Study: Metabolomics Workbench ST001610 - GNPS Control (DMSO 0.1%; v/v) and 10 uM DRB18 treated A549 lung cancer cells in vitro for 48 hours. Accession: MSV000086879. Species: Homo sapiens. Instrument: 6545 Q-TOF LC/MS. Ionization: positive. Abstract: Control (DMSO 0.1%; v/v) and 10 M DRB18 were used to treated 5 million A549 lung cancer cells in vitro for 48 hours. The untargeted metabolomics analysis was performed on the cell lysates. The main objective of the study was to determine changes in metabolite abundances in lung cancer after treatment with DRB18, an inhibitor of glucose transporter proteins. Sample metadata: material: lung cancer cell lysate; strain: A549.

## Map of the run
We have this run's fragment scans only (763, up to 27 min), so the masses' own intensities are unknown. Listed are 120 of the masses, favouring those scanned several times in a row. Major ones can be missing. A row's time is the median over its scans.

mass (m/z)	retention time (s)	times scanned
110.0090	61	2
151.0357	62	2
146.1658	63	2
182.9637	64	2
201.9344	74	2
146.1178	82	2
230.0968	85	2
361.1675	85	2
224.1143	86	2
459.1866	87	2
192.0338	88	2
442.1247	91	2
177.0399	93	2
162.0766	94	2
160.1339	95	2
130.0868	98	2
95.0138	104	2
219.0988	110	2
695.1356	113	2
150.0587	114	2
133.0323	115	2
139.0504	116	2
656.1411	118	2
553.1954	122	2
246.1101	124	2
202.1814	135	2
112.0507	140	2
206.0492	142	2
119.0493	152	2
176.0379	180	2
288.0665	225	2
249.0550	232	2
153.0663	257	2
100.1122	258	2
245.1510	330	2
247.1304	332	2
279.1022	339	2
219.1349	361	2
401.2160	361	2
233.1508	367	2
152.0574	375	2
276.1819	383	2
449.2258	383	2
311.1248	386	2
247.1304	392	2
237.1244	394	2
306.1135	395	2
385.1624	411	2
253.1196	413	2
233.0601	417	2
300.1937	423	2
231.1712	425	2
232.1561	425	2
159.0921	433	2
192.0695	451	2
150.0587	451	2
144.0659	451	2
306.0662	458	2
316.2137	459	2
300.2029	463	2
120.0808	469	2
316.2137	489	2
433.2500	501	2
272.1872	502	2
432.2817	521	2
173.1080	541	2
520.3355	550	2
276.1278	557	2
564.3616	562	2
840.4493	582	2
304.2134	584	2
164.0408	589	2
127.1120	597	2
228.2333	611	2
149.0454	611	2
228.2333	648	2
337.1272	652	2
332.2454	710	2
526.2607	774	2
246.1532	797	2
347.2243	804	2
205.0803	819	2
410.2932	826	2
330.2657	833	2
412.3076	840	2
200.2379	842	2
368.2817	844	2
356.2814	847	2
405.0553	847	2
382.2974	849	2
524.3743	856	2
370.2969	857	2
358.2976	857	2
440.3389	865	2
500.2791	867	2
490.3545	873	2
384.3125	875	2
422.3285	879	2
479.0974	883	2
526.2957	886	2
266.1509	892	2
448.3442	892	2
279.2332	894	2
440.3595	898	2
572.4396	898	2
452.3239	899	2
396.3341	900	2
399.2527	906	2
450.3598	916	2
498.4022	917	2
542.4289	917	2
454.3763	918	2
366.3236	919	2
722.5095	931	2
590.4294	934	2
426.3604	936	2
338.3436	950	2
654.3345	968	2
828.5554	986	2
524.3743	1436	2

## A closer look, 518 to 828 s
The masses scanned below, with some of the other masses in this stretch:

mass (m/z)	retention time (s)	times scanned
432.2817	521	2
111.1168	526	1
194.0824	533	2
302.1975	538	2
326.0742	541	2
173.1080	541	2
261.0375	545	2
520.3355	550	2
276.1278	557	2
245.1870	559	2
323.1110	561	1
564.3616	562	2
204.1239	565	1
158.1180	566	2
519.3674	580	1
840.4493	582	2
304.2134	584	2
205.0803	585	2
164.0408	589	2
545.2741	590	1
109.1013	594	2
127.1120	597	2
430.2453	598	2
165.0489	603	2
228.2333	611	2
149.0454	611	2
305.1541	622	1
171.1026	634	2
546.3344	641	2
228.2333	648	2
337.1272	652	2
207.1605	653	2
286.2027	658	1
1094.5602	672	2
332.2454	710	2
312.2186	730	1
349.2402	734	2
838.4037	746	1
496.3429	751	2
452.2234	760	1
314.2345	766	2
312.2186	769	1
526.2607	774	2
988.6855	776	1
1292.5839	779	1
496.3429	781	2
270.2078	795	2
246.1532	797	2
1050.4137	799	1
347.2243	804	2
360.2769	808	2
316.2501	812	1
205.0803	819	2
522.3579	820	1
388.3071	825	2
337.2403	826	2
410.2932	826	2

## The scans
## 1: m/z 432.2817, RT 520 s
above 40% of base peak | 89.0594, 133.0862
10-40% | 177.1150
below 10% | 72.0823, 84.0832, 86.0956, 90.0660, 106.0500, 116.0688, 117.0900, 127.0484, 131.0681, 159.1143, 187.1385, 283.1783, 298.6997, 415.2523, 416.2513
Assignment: Ion formula C18H42NO10+; adduct and structure open. (p = 1.00). Class: Organooxygen compounds.
Fragment ions: m/z 415.2523 C18H39O10+ (loss of NH3) | m/z 177.1150 C11H15NO+• | m/z 133.0862 C6H13O3+ | m/z 117.0900 C6H13O2+ | m/z 89.0594 C4H9O2+

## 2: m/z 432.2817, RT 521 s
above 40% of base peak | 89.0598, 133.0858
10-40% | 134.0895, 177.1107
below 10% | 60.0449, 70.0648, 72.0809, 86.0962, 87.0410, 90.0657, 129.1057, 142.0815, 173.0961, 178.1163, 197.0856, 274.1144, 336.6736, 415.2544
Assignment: [M+NH4]+ of C18H38O10, probably Nonaethylene glycol, OCCOCCOCCOCCOCCOCCOCCOCCOCCO. (p = 0.83). Class: Organooxygen compounds.
Fragment ions: m/z 133.0858 C6H13O3+ (piece *CCOCCOCCO) | m/z 89.0598 C4H9O2+ (piece *CCOCCO)
Ranked candidates for C18H38O10 [M+NH4]+: Nonaethylene glycol, OCCOCCOCCOCCOCCOCCOCCOCCOCCO: 83% | none of these: 17%

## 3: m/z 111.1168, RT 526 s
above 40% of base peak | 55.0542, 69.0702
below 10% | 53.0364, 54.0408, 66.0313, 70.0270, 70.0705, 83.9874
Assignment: Tentative composition C8H15+. (p = 0.78).
Fragment ions: m/z 69.0702 C5H9+ (loss of C3H6) | m/z 55.0542 C4H7+ (loss of C4H8)
Ranked candidates: 1-Octen-3-ol, C=CC(O)CCCCC as [M+H-H2O]+: 15% | 5-methyl-4-methylidenehex-1-ene, C=CCC(=C)C(C)C as [M+H]+: 5% | 2,2,5-trimethylspiro[2.2]pentane, CC1CC12CC2(C)C as [M+H]+: 4% | none of these: 76%

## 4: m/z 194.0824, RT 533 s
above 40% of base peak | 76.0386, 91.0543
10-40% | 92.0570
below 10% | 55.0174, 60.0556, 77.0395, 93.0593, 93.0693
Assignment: C10H11NO3, seen as [M+H]+; assigned to Phenylacetylglycine, O=C(O)CNC(=O)Cc1ccccc1. (p = 0.91). Class: Carboxylic acids and derivatives.
Fragment ions: m/z 91.0543 C7H7+ benzyl/tropylium | m/z 76.0386 C2H6NO2+
Ranked candidates for C10H11NO3 [M+H]+: Phenylacetylglycine, O=C(O)CNC(=O)Cc1ccccc1: 91% | none of these: 9%

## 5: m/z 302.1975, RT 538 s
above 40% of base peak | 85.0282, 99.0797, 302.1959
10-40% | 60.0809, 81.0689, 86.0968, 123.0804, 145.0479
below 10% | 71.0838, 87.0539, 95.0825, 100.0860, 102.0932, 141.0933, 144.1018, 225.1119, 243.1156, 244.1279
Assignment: Lipid: CAR 8:1;O (C15H27NO5, [M+H]+).
Fragment ions: m/z 302.1959 precursor | m/z 225.1119 C12H17O4+ | m/z 144.1018 C7H14NO2+ | m/z 123.0804 C8H11O+ | m/z 99.0797 C6H11O+ | m/z 86.0968 C5H12N+ | m/z 85.0282 C4H5O2+ | m/z 81.0689 C6H9+ | m/z 60.0809 C3H10N+

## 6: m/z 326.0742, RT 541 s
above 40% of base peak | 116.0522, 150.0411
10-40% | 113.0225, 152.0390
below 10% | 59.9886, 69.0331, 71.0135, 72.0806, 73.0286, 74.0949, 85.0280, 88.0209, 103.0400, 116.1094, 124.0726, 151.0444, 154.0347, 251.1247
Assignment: [M+H]+ of C11H19NO6S2, probably CCN(CC)C(=S)SC1OC(C(=O)O)C(O)C(O)C1O. (p = 0.77).
Fragment ions: m/z 150.0411 C5H12NS2+ (piece *SC(=S)N(CC)CC) | m/z 116.0522 C5H10NS+ (piece *C(=S)N(CC)CC) | m/z 113.0225 C5H5O3+ | m/z 88.0209 C3H6NS+ | m/z 85.0280 C4H5O2+
Ranked candidates for C11H19NO6S2 [M+H]+: CCN(CC)C(=S)SC1OC(C(=O)O)C(O)C(O)C1O: 77% | none of these: 23%

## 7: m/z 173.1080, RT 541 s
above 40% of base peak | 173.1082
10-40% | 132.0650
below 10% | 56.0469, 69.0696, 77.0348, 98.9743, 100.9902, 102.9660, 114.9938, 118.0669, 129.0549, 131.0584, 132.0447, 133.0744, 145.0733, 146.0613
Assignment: Ion formula C11H13N2+; adduct and structure open. A better scan would help confirm this.

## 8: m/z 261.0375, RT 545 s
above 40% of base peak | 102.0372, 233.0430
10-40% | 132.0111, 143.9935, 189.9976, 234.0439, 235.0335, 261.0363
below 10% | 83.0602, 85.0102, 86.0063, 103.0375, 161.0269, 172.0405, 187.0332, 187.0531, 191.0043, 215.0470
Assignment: Tentative composition C9H13N2O3S2+. (p = 0.70). Class: Carboxylic acids and derivatives. A better scan would help confirm this.
Fragment ions: m/z 261.0363 precursor | m/z 187.0531 C7H11N2O2S+ (loss of C2H2OS) | m/z 161.0269 C6H9O3S+ | m/z 143.9935 C5H6NS2+ | m/z 132.0111 C4H6NO2S+ | m/z 102.0372 C4H8NS+ | m/z 86.0063 C3H4NS+ | m/z 85.0102 C4H5S+ | m/z 83.0602 C4H7N2+

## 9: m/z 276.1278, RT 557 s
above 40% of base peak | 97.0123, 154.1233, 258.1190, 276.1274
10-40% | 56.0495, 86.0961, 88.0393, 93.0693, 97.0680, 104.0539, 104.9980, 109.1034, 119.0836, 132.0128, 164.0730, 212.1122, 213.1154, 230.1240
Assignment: Tentative composition C12H22NO4S+. A better scan would help confirm this.

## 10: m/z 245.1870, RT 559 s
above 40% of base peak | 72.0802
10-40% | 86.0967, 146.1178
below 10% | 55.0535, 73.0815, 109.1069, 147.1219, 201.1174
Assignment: Likely formula C12H24N2O3 ([M+H]+, ion C12H25N2O3+). (p = 0.99). Class: Carboxylic acids and derivatives.
Fragment ions: m/z 146.1178 C7H16NO2+ (loss of C5H9NO) | m/z 86.0967 C5H12N+ | m/z 72.0802 C4H10N+ | m/z 55.0535 C4H7+

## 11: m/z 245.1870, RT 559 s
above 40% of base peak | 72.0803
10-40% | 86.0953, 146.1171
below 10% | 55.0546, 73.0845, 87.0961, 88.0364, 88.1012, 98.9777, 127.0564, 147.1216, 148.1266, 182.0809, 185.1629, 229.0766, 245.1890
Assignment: Tentative composition C12H25N2O3+. The call may need more than this one scan. (p = 0.60).
Fragment ions: m/z 146.1171 C7H16NO2+ (loss of C5H9NO) | m/z 72.0803 C4H10N+ | m/z 55.0546 C4H7+

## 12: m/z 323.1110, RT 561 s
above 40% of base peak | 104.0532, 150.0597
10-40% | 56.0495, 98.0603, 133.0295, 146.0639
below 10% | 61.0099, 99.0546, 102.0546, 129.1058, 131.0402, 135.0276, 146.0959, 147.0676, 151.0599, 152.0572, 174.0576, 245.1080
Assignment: [M+H]+ of C12H22N2O4S2; probably CSCCC(NC(=O)C(CCSC)NC(C)=O)C(=O)O or a near isomer. (p = 0.76). Class: Carboxylic acids and derivatives.
Fragment ions: m/z 174.0576 C7H12NO2S+ | m/z 152.0572 C5H14NS2+ | m/z 146.0959 C10H12N+ | m/z 146.0639 C6H12NOS+ | m/z 104.0532 C4H10NS+ | m/z 102.0546 C4H8NO2+ | m/z 98.0603 C5H8NO+ | m/z 61.0099 C2H5S+ | m/z 56.0495 C3H6N+

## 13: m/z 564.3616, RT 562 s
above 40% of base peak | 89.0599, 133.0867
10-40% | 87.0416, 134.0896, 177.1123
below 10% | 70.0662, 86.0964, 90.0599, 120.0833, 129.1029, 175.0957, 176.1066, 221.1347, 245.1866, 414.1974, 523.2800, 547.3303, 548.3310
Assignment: Fragments with one fitting formula: 89.0599 C4H9O2+, 86.0964 C5H12N+. Often a marker: 89.0599 (polyethylene glycol unit); isomers are possible.

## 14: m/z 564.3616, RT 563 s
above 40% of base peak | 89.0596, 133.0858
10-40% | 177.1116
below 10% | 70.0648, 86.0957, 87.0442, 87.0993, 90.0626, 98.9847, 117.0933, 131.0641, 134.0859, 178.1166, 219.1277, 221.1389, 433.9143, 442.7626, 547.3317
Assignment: Formula C24H50O13, ion [M+NH4]+. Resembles dodecaethylene glycol (OCCOCCOCCOCCOCCOCCOCCOCCOCCOCCOCCOCCO) but not peak for peak; possibly an isomer. Compound class: Organic oxygen compounds / Organooxygen compounds.
Fragment ions: m/z 547.3317 C24H51O13+ (loss of NH3) | m/z 221.1389 C10H21O5+ | m/z 177.1116 C8H17O4+ | m/z 133.0858 C6H13O3+ | m/z 89.0596 C4H9O2+ | m/z 87.0442 C4H7O2+

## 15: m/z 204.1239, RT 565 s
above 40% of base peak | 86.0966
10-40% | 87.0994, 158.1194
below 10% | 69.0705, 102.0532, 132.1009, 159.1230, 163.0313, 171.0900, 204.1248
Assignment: Ion formula C9H18NO4+; adduct and structure open. (p = 0.90). Class: Carboxylic acids and derivatives. A better scan would help confirm this.
Fragment ions: m/z 204.1248 precursor | m/z 86.0966 C5H12N+

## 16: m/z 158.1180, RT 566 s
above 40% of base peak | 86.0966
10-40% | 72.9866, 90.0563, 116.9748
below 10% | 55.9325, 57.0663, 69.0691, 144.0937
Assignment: Likely formula C8H15NO2 ([M+H]+, ion C8H16NO2+). A better scan would help confirm this. (p = 0.71).
Fragment ions: m/z 86.0966 C5H12N+ (loss of C3H4O2)

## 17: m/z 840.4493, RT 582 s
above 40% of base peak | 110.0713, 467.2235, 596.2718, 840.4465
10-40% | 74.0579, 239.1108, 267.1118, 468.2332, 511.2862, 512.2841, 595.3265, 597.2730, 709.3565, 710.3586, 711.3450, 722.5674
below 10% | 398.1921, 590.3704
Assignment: Fragments with one fitting formula: 110.0713 C5H8N3+. Often a marker: 110.0713 (histidine immonium); isomers are possible.

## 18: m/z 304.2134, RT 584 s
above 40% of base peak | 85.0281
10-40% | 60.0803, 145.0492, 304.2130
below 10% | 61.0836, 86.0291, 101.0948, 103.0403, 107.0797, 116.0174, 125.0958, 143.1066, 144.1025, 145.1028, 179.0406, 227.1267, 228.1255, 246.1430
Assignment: CAR 8:0;O, C15H29NO5, [M+H]+; acylcarnitine by its class-specific fragments.
Fragment ions: m/z 304.2130 precursor | m/z 145.0492 C6H9O4+ | m/z 144.1025 C7H14NO2+ | m/z 125.0958 C8H13O+ | m/z 85.0281 C4H5O2+ | m/z 60.0803 C3H10N+

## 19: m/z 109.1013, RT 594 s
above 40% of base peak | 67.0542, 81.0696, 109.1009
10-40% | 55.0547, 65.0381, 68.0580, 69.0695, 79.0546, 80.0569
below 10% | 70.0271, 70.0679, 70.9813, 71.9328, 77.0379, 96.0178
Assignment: Ion formula C8H13+; adduct and structure open. (p = 1.00).
Fragment ions: m/z 109.1009 precursor | m/z 81.0696 C6H9+ (loss of C2H4) | m/z 79.0546 C6H7+ (loss of C2H6) | m/z 69.0695 C5H9+ (loss of C3H4) | m/z 67.0542 C5H7+ (loss of C3H6) | m/z 65.0381 C5H5+ (loss of C3H8) | m/z 55.0547 C4H7+ (loss of C4H6)

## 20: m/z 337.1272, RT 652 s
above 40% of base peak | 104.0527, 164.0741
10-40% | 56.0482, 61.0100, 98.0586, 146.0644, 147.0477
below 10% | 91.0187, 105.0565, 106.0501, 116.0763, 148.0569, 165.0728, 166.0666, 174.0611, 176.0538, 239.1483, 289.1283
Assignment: Likely formula C13H24N2O4S2 ([M+H]+, ion C13H25N2O4S2+). (p = 0.97). Class: Carboxylic acids and derivatives.
Fragment ions: m/z 165.0728 C10H13S+ | m/z 164.0741 C6H14NO2S+ | m/z 147.0477 C6H11O2S+ | m/z 146.0644 C6H12NOS+ | m/z 106.0501 C3H8NO3+ | m/z 104.0527 C4H10NS+ | m/z 61.0100 C2H5S+
Ranked candidates for C13H24N2O4S2 [M+H]+: COC(=O)C(CCSC)NC(=O)C(CCSC)NC(C)=O (in silico): 20% | none of these: 80%

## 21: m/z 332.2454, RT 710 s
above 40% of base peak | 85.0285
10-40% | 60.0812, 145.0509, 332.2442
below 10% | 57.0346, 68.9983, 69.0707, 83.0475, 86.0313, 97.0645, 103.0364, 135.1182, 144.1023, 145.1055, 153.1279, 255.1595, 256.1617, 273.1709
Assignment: Level 3: CAR 10:0;O | C17H33NO5 | [M+H]+.
Fragment ions: m/z 332.2442 precursor | m/z 255.1595 C14H23O4+ | m/z 85.0285 C4H5O2+ | m/z 60.0812 C3H10N+

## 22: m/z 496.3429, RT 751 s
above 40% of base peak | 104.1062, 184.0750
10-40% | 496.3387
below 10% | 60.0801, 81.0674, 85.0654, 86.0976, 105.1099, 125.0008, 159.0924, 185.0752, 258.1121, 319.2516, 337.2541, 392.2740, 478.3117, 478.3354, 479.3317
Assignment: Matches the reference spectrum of LPC 16:0: C24H51NO7P, ion [M]+. (lysophosphatidylcholine).
Fragment ions: m/z 496.3387 precursor | m/z 184.0750 C12H10NO+ | m/z 125.0008 C2H6O4P+ | m/z 104.1062 C5H14NO+ | m/z 60.0801 C3H10N+

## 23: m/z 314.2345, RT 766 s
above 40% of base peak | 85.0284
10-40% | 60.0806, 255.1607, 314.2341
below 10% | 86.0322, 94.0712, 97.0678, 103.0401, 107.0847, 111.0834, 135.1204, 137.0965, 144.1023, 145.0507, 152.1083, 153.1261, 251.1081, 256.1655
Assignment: Level 3: CAR 10:1 | C17H31NO4 | [M+H]+.
Fragment ions: m/z 314.2341 precursor | m/z 144.1023 C7H14NO2+ | m/z 85.0284 C4H5O2+ | m/z 60.0806 C3H10N+

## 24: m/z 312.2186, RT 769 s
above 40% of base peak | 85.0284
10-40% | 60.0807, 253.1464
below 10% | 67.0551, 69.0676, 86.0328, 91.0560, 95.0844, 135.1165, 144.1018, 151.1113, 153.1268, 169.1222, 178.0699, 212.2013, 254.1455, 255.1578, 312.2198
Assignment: Ion formula C17H30NO4+; adduct and structure open. (p = 1.00). Class: Fatty Acyls.
Fragment ions: m/z 312.2198 precursor | m/z 151.1113 C10H15O+ | m/z 144.1018 C7H14NO2+ | m/z 85.0284 C4H5O2+ | m/z 60.0807 C3H10N+

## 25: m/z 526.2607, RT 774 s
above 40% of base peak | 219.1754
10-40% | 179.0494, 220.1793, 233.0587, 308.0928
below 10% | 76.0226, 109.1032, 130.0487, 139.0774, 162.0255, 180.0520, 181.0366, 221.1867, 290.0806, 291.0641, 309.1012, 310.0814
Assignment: Likely formula C25H39N3O7S ([M+H]+, ion C25H40N3O7S+). (p = 0.94). Class: Carboxylic acids and derivatives.
Fragment ions: m/z 309.1012 C12H21O7S+ | m/z 219.1754 C15H23O+

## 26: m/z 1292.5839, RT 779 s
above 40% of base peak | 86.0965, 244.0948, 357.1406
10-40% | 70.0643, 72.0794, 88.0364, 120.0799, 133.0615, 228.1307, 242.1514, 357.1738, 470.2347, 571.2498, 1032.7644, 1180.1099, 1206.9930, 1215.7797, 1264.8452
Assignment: Fragments with one fitting formula: 86.0965 C5H12N+, 70.0643 C4H8N+. Often a marker: 86.0965 (leucine or isoleucine immonium), 70.0643 (proline immonium); isomers are possible.

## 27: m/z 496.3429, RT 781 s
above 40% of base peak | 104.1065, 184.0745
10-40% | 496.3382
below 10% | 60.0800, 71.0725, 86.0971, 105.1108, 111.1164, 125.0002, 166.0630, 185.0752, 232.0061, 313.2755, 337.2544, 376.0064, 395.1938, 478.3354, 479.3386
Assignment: LPC 16:0, C24H50NO7P, [M+H]+; lysophosphatidylcholine by its class-specific fragments.
Fragment ions: m/z 496.3382 precursor | m/z 104.1065 C5H14NO+ | m/z 86.0971 C5H12N+ | m/z 60.0800 C3H10N+

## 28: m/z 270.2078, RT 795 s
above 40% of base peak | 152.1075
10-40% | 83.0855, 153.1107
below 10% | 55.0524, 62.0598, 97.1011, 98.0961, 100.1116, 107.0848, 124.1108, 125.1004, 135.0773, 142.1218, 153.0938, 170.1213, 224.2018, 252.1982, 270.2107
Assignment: Likely formula C15H27NO3 ([M+H]+, ion C15H28NO3+). (p = 0.94). Class: Fatty Acyls.
Fragment ions: m/z 224.2018 C14H26NO+ (loss of CH2O2) | m/z 152.1075 C9H14NO+ | m/z 107.0848 C8H11+ | m/z 100.1116 C6H14N+ | m/z 97.1011 C7H13+ | m/z 83.0855 C6H11+

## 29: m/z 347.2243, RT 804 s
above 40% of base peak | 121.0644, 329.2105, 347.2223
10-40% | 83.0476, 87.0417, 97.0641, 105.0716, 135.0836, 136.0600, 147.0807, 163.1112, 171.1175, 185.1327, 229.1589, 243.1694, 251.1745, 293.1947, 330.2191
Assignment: Ion formula C21H31O4+; adduct and structure open. (p = 1.00).
Fragment ions: m/z 347.2223 precursor | m/z 330.2191 C21H30O3+• | m/z 329.2105 C21H29O3+ (loss of H2O) | m/z 229.1589 C16H21O+ | m/z 185.1327 C14H17+ | m/z 171.1175 C13H15+ | m/z 163.1112 C11H15O+ | m/z 147.0807 C10H11O+ | m/z 121.0644 C8H9O+ | m/z 97.0641 C6H9O+
Ranked candidates for C21H30O4 [M+H]+: Corticosterone, CC12CCC(=O)C=C1CCC1C2C(O)CC2(C)C(C(=O)CO)CCC12: 38% | 21-Deoxycortisol, CC(=O)C1(O)CCC2C3CCC4=CC(=O)CCC4(C)C3C(O)CC21C: 9% | none of these: 53%

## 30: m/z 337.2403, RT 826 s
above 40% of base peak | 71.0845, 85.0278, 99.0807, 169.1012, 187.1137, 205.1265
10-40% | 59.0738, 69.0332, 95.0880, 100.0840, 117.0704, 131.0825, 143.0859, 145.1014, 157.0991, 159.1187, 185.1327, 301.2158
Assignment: Likely formula C20H32O4 ([M+H]+, ion C20H33O4+). (p = 0.80).
Fragment ions: m/z 301.2158 C20H29O2+ (loss of 2 H2O) | m/z 185.1327 C14H17+ | m/z 169.1012 C13H13+ | m/z 145.1014 C11H13+ | m/z 143.0859 C11H11+ | m/z 117.0704 C9H9+ | m/z 99.0807 C6H11O+ | m/z 85.0278 C4H5O2+ | m/z 71.0845 C5H11+ | m/z 69.0332 C4H5O+
Ranked candidates: 13,14-dihydro-15-keto-PGF2alpha (LMFA03010027), CCCCCC(=O)CCC1C(O)CC(O)C1CC=CCCCC(=O)O as [M+H-H2O]+: 18% | CCCCCC(=O)CCC1CCC(=O)C1CC=CCCCC(=O)O as [M+H]+: 8% | CCCCCC(=O)CC1C(O)CC2CC(=CCCCC(=O)O)CC21 as [M+H]+: 6% | none of these: 68%

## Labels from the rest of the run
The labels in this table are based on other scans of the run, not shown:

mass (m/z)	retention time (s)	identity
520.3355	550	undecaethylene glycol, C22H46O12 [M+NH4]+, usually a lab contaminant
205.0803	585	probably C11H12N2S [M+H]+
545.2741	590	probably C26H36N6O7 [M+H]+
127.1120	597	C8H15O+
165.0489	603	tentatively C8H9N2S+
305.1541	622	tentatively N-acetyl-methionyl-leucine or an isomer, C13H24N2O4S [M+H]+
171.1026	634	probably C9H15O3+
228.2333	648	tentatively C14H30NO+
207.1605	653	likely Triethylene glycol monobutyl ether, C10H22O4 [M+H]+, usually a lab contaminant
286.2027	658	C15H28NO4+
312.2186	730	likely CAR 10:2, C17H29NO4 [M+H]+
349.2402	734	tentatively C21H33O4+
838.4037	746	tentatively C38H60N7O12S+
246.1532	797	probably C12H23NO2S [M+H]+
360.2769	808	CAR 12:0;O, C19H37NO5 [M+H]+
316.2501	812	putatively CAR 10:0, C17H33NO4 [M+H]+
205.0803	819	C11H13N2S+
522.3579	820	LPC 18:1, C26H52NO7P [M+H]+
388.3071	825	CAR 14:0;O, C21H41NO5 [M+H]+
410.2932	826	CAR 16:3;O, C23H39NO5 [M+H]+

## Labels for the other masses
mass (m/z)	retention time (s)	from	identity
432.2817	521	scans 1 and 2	likely Nonaethylene glycol, C18H38O10 [M+NH4]+, usually a lab contaminant
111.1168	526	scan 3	tentatively C8H15+
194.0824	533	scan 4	Phenylacetylglycine, C10H11NO3 [M+H]+
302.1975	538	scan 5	CAR 8:1;O, C15H27NO5 [M+H]+
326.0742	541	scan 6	likely CCN(CC)C(=S)SC1OC(C(=O)O)C(O)C(O)C1O, C11H19NO6S2 [M+H]+
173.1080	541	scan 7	probably C11H13N2+
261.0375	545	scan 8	tentatively C9H13N2O3S2+
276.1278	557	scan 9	tentatively C12H22NO4S+
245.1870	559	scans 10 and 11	probably C12H24N2O3 [M+H]+
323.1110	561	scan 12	likely CSCCC(NC(=O)C(CCSC)NC(C)=O)C(=O)O or an isomer, C12H22N2O4S2 [M+H]+
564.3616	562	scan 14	tentatively dodecaethylene glycol or an isomer, C24H50O13 [M+NH4]+, usually a lab contaminant
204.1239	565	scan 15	probably C9H18NO4+
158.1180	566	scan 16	probably C8H15NO2 [M+H]+
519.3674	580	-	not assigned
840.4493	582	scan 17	not assigned
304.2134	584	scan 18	CAR 8:0;O, C15H29NO5 [M+H]+
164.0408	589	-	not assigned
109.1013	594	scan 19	C8H13+
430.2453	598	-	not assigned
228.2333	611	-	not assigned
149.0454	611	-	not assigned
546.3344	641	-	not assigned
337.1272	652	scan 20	probably C13H24N2O4S2 [M+H]+
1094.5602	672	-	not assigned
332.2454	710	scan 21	CAR 10:0;O, C17H33NO5 [M+H]+
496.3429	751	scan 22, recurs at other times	putatively LPC 16:0, C24H51NO7P [M]+ (perhaps background, or a peak's tail)
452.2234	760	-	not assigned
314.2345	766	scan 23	CAR 10:1, C17H31NO4 [M+H]+
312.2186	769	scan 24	C17H30NO4+
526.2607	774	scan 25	probably C25H39N3O7S [M+H]+
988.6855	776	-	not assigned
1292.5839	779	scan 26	not assigned
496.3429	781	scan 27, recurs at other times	LPC 16:0, C24H50NO7P [M+H]+ (perhaps background, or a peak's tail)
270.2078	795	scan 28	probably C15H27NO3 [M+H]+
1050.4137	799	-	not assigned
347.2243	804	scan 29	C21H31O4+
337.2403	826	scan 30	probably C20H32O4 [M+H]+